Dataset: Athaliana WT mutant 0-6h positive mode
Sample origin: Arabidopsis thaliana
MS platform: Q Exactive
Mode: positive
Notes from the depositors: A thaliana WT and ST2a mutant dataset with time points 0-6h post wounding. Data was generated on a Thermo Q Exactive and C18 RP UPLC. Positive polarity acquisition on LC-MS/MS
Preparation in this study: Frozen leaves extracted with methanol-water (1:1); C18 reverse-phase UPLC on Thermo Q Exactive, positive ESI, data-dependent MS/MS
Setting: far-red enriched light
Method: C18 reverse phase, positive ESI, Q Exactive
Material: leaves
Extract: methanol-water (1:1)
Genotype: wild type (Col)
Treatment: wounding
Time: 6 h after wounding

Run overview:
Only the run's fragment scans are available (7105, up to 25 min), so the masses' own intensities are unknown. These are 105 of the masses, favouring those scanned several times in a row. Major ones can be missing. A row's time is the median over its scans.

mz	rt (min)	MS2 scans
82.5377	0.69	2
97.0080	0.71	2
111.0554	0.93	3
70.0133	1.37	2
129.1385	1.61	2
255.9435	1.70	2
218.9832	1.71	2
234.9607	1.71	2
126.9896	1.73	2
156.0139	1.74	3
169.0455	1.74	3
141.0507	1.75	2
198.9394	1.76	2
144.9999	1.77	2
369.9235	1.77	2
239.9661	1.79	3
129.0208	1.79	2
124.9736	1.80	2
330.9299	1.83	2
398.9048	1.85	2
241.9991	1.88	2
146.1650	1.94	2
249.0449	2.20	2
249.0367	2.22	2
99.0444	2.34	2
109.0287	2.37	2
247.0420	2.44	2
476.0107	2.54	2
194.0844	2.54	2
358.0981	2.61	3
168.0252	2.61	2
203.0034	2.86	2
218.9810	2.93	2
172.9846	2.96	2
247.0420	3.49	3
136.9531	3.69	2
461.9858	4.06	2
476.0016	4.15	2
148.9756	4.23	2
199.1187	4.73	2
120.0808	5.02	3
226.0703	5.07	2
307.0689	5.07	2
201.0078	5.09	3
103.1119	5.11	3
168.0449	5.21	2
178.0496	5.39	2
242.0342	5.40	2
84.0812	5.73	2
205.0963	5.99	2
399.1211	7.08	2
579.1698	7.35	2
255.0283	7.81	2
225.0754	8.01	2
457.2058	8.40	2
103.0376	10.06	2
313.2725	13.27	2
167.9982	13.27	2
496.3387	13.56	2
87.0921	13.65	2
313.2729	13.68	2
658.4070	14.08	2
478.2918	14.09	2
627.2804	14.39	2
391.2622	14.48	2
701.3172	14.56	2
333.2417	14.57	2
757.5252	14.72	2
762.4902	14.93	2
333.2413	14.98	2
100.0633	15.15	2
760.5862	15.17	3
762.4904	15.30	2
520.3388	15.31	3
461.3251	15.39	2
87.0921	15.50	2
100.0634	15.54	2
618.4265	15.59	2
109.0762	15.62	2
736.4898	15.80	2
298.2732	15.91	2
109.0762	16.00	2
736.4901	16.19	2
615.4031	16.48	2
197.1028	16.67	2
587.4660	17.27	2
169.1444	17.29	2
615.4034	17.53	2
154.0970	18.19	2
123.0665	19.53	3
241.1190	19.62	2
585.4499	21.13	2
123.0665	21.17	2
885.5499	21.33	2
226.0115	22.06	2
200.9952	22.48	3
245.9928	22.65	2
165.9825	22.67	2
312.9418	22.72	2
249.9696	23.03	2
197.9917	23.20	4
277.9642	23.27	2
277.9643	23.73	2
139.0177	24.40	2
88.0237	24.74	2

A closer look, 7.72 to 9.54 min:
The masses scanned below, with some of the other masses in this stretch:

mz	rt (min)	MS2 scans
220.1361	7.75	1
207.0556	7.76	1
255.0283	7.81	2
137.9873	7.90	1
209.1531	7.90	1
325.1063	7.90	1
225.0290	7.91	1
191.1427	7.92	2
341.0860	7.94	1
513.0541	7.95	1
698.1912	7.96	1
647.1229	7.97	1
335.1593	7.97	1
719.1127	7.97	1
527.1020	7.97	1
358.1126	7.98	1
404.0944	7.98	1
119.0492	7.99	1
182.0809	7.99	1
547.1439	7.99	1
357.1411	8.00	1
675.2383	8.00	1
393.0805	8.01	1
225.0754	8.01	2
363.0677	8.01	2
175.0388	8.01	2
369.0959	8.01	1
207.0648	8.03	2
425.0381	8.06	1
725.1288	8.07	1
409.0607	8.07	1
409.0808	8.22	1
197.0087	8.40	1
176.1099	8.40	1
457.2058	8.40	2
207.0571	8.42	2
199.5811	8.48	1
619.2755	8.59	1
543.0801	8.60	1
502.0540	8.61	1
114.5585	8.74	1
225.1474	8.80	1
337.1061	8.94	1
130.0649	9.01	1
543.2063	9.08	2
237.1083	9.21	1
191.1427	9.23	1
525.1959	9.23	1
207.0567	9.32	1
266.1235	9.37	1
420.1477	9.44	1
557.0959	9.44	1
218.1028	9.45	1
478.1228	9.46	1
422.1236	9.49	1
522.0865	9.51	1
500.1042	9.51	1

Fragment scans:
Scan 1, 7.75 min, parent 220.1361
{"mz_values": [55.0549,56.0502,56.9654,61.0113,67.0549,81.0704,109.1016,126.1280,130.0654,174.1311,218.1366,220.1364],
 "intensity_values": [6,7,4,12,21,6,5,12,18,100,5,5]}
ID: Ion C10H22NO2S+, likely [M+H]+ of C10H21NO2S; structure open. (p = 0.81).
Possible structures for C10H21NO2S [M+H]+ (probability): 14% pentahomomethionine, CSCCCCCCCC(N)C(=O)O; 86% none of these
Annotated peaks: 55.0549 = C4H7+ (loss of C6H15NO2S); 56.0502 = C3H6N+ (loss of C7H16O2S); 61.0113 = C2H5S+ (loss of C8H17NO2); 67.0549 = C5H7+; 81.0704 = C6H9+; 109.1016 = C8H13+; 126.1280 = C8H16N+ (loss of C2H6O2S); 174.1311 = C9H20NS+ (loss of CH2O2); 220.1364 = C10H22NO2S+ precursor

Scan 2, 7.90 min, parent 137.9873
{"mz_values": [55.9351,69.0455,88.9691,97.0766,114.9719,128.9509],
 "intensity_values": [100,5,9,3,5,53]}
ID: Reads as inorganic or metal-containing ion. (p = 0.80)

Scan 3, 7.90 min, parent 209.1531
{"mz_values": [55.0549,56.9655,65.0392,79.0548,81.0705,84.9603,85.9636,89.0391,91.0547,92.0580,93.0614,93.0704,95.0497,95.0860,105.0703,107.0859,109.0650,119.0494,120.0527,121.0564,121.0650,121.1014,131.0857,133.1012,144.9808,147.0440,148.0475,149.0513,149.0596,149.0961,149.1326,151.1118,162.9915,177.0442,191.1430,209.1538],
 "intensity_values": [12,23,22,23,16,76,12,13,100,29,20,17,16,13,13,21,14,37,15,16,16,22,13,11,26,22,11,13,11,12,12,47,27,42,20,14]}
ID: Ion C13H21O2+, likely [M+H]+ of C13H20O2; structure open. (p = 0.82).
Annotated peaks: 55.0549 = C4H7+ (loss of C9H14O2); 65.0392 = C5H5+ (loss of C8H16O2); 79.0548 = C6H7+ (loss of C7H14O2); 81.0705 = C6H9+ (loss of C7H12O2); 89.0391 = C7H5+; 91.0547 = C7H7+ (loss of C6H14O2); 93.0704 = C7H9+ (loss of C6H12O2); 95.0497 = C6H7O+ (loss of C7H14O); 95.0860 = C7H11+ (loss of C6H10O2); 105.0703 = C8H9+ (loss of C5H12O2); 107.0859 = C8H11+ (loss of C5H10O2); 109.0650 = C7H9O+ (loss of C6H12O); 121.0650 = C8H9O+ (loss of C5H12O); 121.1014 = C9H13+ (loss of C4H8O2); 131.0857 = C10H11+; 133.1012 = C10H13+ (loss of C3H8O2); 149.0961 = C10H13O+ (loss of C3H8O); 149.1326 = C11H17+ (loss of C2H4O2); 151.1118 = C10H15O+ (loss of C3H6O); 191.1430 = C13H19O+ (loss of H2O); 209.1538 = C13H21O2+ precursor

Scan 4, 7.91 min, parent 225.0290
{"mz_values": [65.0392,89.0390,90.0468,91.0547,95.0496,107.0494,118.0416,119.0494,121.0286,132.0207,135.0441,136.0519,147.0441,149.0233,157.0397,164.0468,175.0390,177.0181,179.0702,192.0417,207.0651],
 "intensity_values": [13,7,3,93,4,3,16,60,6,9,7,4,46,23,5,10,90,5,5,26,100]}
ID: Reads as inorganic or metal-containing ion. This scan alone may not settle the call. (p = 0.78)

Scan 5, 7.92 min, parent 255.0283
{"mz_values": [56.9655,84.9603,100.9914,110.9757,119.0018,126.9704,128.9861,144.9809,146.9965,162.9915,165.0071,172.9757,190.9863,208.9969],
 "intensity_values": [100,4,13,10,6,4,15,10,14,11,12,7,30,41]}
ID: Probably not a sample metabolite as such: calcium adduct ion, CaC8H11N2O5+. (p = 0.84)

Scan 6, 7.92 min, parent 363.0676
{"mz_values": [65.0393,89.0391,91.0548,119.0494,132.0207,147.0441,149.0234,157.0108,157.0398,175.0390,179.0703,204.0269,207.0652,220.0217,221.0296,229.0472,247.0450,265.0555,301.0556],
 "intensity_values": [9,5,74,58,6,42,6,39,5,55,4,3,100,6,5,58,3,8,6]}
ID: Likely Sinapoyl malate, COc1cc(C=CC(=O)OC(CC(=O)O)C(=O)O)cc(OC)c1O (C15H16O9, [M+Na]+). (p = 0.71).
Possible structures for C15H16O9 [M+Na]+ (probability): 71% Sinapoyl malate, COc1cc(C=CC(=O)OC(CC(=O)O)C(=O)O)cc(OC)c1O; 29% none of these
Annotated peaks: 65.0393 = C5H5+; 89.0391 = C7H5+; 91.0548 = C7H7+ benzyl/tropylium; 119.0494 = C8H7O+; 147.0441 = C9H7O2+ coumaroyl acylium; 149.0234 = C8H5O3+; 157.0108 = C4H6NaO5+; 175.0390 = C10H7O3+ (loss of C5H9NaO6); 179.0703 = C10H11O3+ (piece *C=Cc1cc(OC)c(O)c(OC)c1); 207.0652 = C11H11O4+ (piece *C(=O)C=Cc1cc(OC)c(O)c(OC)c1); 221.0296 = C7H9O8+ (loss of C8H7NaO); 229.0472 = C11H10NaO4+ (loss of C4H6O5); 265.0555 = C9H13O9+ (loss of C6H3Na); 301.0556 = C12H13O9+ (loss of C3H3Na)

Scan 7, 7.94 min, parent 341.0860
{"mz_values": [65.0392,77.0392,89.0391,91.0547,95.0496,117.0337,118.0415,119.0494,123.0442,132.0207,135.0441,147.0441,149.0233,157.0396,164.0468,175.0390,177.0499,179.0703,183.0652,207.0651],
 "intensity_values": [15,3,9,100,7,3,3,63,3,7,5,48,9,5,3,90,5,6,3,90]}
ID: Comes out with scan 6, and together they fit one molecule, C15H16O9, as [M+Na]+ there and [M+H]+ here. [M+H]+, C15H16O9, COc1cc(C=CC(=O)OC(CC(=O)O)C(=O)O)cc(OC)c1O, Sinapoyl malate [level 2].
Annotated peaks: 65.0392 = C5H5+; 89.0391 = C7H5+; 91.0547 = C7H7+ benzyl/tropylium; 117.0337 = C8H5O+; 119.0494 = C8H7O+; 135.0441 = C8H7O2+; 147.0441 = C9H7O2+ coumaroyl acylium; 149.0233 = C8H5O3+ (loss of C7H12O6); 175.0390 = C10H7O3+ (loss of C5H10O6); 179.0703 = C10H11O3+ (piece *C=Cc1cc(OC)c(O)c(OC)c1); 207.0651 = C11H11O4+ (piece *C(=O)C=Cc1cc(OC)c(O)c(OC)c1)

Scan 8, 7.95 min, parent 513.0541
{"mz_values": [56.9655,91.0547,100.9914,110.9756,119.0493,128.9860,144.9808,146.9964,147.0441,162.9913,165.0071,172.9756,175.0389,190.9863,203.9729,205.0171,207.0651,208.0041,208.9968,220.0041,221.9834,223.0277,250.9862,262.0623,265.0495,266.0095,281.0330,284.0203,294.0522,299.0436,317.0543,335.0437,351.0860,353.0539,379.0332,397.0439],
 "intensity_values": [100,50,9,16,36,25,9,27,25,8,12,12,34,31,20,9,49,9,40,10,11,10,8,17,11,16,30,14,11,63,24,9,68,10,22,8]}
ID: Probably not a sample metabolite as such: calcium adduct ion, CaC18H18N4O10Na+. (p = 0.69)

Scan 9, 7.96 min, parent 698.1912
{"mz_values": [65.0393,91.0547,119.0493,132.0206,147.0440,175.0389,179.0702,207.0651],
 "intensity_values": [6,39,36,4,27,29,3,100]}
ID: Appears at about the same time as scan 6, and together they fit one molecule, C15H16O9, as [M+Na]+ there and [2M+NH4]+ here. That would make the ion C30H36NO18+.
Annotated peaks: 65.0393 = C5H5+; 91.0547 = C7H7+; 119.0493 = C8H7O+; 147.0440 = C9H7O2+; 175.0389 = C10H7O3+; 207.0651 = C11H11O4+

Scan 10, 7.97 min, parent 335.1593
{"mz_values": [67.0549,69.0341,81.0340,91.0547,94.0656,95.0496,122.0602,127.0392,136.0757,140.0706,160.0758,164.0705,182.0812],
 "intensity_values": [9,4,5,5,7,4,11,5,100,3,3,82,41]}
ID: Ranked ion formulas (unconfirmed): C17H23N2O5+ 0.73. If right, neutral C17H22N2O5, [M+H]+. If C17H23N2O5+: fragments: 182.0812 C9H12NO3+, 164.0705 C9H10NO2+, 136.0757 C8H10NO+, 127.0392 C6H7O3+, 122.0602 C7H8NO+, 94.0656 C6H8N+, 91.0547 C7H7+, 81.0340 C5H5O+, 69.0341 C4H5O+, 67.0549 C5H7+. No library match.

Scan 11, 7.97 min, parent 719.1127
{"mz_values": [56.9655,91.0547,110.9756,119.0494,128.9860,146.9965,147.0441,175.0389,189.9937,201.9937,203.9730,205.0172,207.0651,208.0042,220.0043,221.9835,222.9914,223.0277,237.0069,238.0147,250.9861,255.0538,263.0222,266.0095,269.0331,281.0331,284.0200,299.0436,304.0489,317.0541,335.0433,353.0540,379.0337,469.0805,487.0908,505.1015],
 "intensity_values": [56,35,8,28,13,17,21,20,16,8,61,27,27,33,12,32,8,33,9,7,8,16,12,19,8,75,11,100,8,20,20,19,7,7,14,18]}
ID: Low-mass fragments fit 91.0547 C7H7+. Commonly read as 91.0547 (benzyl or tropylium), though other structures fit. Ranked ion formulas (unconfirmed): C28H31O20S+ 0.40. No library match.

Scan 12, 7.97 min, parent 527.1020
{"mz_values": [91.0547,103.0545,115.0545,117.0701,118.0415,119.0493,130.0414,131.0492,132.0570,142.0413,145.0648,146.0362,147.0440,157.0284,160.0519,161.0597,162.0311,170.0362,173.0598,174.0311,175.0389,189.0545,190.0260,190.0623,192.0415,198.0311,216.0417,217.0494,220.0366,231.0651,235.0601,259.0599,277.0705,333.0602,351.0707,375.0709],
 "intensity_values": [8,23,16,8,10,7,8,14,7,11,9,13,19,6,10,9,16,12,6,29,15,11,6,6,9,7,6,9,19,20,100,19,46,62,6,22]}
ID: Low-mass fragments fit 117.0701 C9H9+, 115.0545 C9H7+, 103.0545 C8H7+, 91.0547 C7H7+. Formula: undetermined. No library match.

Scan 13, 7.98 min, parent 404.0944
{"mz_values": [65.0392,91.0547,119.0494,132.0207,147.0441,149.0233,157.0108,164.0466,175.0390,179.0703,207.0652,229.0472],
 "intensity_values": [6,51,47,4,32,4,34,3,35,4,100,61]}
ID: Tentative composition C17H19NNaO9+. (p = 0.70).
Annotated peaks: 65.0392 = C5H5+; 91.0547 = C7H7+; 119.0494 = C8H7O+; 147.0441 = C9H7O2+; 149.0233 = C8H5O3+; 157.0108 = C4H6NaO5+; 175.0390 = C10H7O3+; 207.0652 = C11H11O4+ (loss of C6H8NNaO5); 229.0472 = C11H10NaO4+ (loss of C6H9NO5)

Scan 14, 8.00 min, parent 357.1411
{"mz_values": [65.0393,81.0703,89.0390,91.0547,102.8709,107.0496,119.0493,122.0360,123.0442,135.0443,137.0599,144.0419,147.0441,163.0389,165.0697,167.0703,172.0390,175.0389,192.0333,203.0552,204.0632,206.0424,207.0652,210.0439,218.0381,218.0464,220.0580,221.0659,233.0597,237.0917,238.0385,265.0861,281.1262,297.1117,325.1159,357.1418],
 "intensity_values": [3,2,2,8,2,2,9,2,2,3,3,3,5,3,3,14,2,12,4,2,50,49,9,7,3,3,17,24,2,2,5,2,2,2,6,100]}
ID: Neutral losses: CH4O to 325.1159. Low-mass fragments fit 91.0547 C7H7+, 65.0393 C5H5+. Commonly read as 91.0547 (benzyl or tropylium), though other structures fit. Formula: undetermined. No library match.

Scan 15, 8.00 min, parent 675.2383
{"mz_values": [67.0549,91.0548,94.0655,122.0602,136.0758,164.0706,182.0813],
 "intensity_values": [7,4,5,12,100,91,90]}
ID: Ion C32H39N2O14+, likely [2M+H]+ of C16H19NO7; structure open. This ion alone may not settle the call. (p = 0.77).
Annotated peaks: 67.0549 = C5H7+; 94.0655 = C6H8N+; 122.0602 = C7H8NO+; 136.0758 = C8H10NO+; 164.0706 = C9H10NO2+; 182.0813 = C9H12NO3+

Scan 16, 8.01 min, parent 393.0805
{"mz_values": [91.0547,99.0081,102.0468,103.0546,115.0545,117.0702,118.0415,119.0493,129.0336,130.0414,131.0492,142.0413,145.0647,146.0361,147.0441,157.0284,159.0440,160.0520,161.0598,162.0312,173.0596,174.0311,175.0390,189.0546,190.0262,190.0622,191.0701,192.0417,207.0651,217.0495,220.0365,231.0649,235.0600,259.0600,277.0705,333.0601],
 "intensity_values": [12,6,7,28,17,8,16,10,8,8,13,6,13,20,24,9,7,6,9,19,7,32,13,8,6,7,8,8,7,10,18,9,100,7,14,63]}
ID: Tentative composition C18H17O10+. (p = 0.59).
Annotated peaks: 91.0547 = C7H7+; 99.0081 = C4H3O3+; 103.0546 = C8H7+; 115.0545 = C9H7+; 117.0702 = C9H9+; 118.0415 = C8H6O+•; 119.0493 = C8H7O+; 129.0336 = C9H5O+; 131.0492 = C9H7O+; 145.0647 = C10H9O+; 146.0361 = C9H6O2+•; 147.0441 = C9H7O2+; 159.0440 = C10H7O2+; 161.0598 = C10H9O2+; 162.0312 = C9H6O3+•; 173.0596 = C11H9O2+; 174.0311 = C10H6O3+•; 175.0390 = C10H7O3+; 189.0546 = C11H9O3+; 191.0701 = C11H11O3+; 207.0651 = C11H11O4+ (loss of C7H6O6); 217.0495 = C12H9O4+ (loss of C6H8O6); 220.0365 = C11H8O5+•; 235.0600 = C12H11O5+ (loss of C6H6O5); 259.0600 = C14H11O5+ (loss of C4H6O5); 277.0705 = C14H13O6+ (loss of C4H4O4)

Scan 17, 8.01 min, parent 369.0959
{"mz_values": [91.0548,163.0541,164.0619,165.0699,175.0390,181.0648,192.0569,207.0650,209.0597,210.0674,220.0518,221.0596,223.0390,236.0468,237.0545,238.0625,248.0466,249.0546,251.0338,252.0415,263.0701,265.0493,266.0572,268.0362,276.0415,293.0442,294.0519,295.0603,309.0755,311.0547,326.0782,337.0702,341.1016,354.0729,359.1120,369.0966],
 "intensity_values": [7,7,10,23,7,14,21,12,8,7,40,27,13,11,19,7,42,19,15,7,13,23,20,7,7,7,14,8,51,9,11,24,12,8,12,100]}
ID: Tentative composition C20H17O7+. (p = 0.77).
Annotated peaks: 91.0548 = C7H7+; 163.0541 = C13H7+; 164.0619 = C13H8+•; 165.0699 = C13H9+; 175.0390 = C10H7O3+ (loss of C10H10O4); 181.0648 = C13H9O+ (loss of C7H8O6); 192.0569 = C14H8O+•; 207.0650 = C11H11O4+ (loss of C9H6O3); 209.0597 = C14H9O2+ (loss of C6H8O5); 210.0674 = C14H10O2+•; 220.0518 = C15H8O2+•; 221.0596 = C15H9O2+ (loss of C5H8O5); 236.0468 = C15H8O3+•; 237.0545 = C15H9O3+ (loss of C5H8O4); 238.0625 = C15H10O3+•; 249.0546 = C16H9O3+ (loss of C4H8O4); 252.0415 = C15H8O4+•; 266.0572 = C16H10O4+•; 295.0603 = C17H11O5+ (loss of C3H6O2); 369.0966 = C20H17O7+ precursor

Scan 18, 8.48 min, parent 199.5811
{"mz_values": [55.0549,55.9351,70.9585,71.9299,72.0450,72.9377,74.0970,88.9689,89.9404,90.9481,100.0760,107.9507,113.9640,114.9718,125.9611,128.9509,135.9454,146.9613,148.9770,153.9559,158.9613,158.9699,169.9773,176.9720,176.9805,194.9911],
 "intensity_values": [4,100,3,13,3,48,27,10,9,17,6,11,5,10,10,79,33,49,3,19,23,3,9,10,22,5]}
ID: Reads as inorganic or metal-containing ion. (p = 0.65)

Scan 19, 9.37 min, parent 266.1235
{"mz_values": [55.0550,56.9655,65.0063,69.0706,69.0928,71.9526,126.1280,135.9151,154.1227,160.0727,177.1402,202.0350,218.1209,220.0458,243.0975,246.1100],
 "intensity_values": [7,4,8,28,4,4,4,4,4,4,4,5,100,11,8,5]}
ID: Neutral losses: CH4S to 218.1209. Low-mass fragments fit 69.0706 C5H9+, 55.0550 C4H7+. Formula: undetermined. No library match.

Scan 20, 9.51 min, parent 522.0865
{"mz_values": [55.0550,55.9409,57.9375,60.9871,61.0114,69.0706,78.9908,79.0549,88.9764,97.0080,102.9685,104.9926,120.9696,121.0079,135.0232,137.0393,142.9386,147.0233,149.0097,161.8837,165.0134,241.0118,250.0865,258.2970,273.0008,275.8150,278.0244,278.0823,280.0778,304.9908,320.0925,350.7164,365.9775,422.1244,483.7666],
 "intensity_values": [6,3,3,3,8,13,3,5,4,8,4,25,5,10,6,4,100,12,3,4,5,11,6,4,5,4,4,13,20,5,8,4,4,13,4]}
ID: Low-mass fragments fit 69.0706 C5H9+, 55.0550 C4H7+. Formula: undetermined. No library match.

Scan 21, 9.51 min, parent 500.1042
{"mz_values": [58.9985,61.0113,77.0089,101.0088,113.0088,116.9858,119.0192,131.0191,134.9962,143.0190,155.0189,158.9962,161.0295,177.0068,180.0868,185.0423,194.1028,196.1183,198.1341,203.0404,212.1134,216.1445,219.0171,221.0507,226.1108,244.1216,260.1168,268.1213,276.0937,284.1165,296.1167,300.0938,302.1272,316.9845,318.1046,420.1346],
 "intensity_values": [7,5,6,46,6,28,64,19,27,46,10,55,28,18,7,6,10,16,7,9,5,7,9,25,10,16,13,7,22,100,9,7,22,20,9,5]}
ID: Likely (Methylsulfanyl)octyl glucosinolate, CSCCCCCCCCC(=NOS(=O)(=O)O)SC1OC(CO)C(O)C(O)C1O or a close isomer (C16H31NO9S3, [M+Na]+). (p = 0.75). Class: Organooxygen compounds. This ion alone may not settle the call.
Annotated peaks: 61.0113 = C2H5S+; 158.9962 = C2H7O6S+; 180.0868 = C6H14NO5+; 194.1028 = C7H16NO5+; 196.1183 = C7H18NO5+; 212.1134 = C7H18NO6+; 219.0171 = C4H11O8S+; 226.1108 = C8H20NO4S+; 268.1213 = C10H22NO5S+; 284.1165 = C10H22NO6S+; 296.1167 = C11H22NO6S+; 300.0938 = C10H22NO5S2+; 302.1272 = C10H24NO7S+ (loss of C6H7NaO2S2); 318.1046 = C10H24NO6S2+ (loss of C6H7NaO3S)

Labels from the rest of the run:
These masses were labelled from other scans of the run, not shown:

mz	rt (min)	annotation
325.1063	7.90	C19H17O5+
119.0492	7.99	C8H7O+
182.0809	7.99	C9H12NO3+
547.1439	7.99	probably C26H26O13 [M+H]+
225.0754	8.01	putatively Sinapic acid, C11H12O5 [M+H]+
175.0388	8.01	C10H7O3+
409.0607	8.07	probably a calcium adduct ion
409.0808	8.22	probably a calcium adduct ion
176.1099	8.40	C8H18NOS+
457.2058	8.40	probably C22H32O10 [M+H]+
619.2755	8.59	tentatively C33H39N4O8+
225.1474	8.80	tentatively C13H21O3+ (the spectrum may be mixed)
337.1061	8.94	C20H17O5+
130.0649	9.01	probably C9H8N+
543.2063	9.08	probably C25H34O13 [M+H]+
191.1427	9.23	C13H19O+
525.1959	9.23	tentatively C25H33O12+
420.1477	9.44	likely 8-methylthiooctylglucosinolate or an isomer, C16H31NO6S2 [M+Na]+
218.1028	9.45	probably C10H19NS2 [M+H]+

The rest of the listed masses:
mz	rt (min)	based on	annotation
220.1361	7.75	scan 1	probably C10H21NO2S [M+H]+
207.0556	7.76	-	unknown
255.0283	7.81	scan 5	probably a calcium adduct ion
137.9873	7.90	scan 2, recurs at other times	probably an inorganic or metal-containing ion (perhaps background, or a peak's tail)
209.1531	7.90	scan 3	probably C13H20O2 [M+H]+
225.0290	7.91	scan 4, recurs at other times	probably an inorganic or metal-containing ion (perhaps background, or a peak's tail)
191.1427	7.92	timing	probably [M+H-H2O]+ of the molecule that gives 209.1531 (C13H20O2)
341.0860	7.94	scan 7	putatively Sinapoyl malate, C15H16O9 [M+H]+
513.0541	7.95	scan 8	probably a calcium adduct ion
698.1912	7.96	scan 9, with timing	probably [2M+NH4]+ of the molecule that gives 341.0860 (putatively Sinapoyl malate)
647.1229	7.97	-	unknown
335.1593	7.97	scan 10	unknown
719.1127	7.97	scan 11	unknown
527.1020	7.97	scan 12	unknown
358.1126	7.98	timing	probably [M+NH4]+ of the molecule that gives 341.0860 (putatively Sinapoyl malate)
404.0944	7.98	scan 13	tentatively C17H19NNaO9+
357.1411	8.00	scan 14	unknown
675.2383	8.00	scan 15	probably C16H19NO7 [2M+H]+
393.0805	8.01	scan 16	tentatively C18H17O10+
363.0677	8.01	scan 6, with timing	probably [M+Na]+ of the molecule that gives 341.0860 (putatively Sinapoyl malate)
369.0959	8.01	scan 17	tentatively C20H17O7+
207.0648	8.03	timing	probably [M+H-H2O]+ of the molecule that gives 225.0754 (putatively Sinapic acid)
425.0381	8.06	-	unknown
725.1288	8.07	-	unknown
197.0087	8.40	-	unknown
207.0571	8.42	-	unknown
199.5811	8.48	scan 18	probably an inorganic or metal-containing ion
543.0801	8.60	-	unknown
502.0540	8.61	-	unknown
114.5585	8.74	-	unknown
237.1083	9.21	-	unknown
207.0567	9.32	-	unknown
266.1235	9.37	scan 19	unknown
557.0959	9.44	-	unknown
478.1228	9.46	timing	probably [M+H]+ of the molecule that gives 500.1042 (likely (Methylsulfanyl)octyl glucosinolate or an isomer)
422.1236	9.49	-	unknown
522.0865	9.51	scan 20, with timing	probably [M+2Na-H]+ of the molecule that gives 500.1042 (likely (Methylsulfanyl)octyl glucosinolate or an isomer)
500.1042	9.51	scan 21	likely (Methylsulfanyl)octyl glucosinolate or an isomer, C16H31NO9S3 [M+Na]+

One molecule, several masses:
- At 7.90 min, 2 masses probably come from one molecule, C13H20O2: 209.1531 [M+H]+ and 191.1427 [M+H-H2O]+.
- At 7.94 min, 4 masses probably come from one molecule, putatively Sinapoyl malate (C15H16O9): 341.0860 [M+H]+, 363.0677 [M+Na]+, 358.1126 [M+NH4]+ and 698.1912 [2M+NH4]+.
- At 8.01 min, 2 masses probably come from one molecule, putatively Sinapic acid (C11H12O5): 225.0754 [M+H]+ and 207.0648 [M+H-H2O]+.
- At 9.51 min, 3 masses probably come from one molecule, likely (Methylsulfanyl)octyl glucosinolate or an isomer (C16H31NO9S3): 500.1042 [M+Na]+, 478.1228 [M+H]+ and 522.0865 [M+2Na-H]+.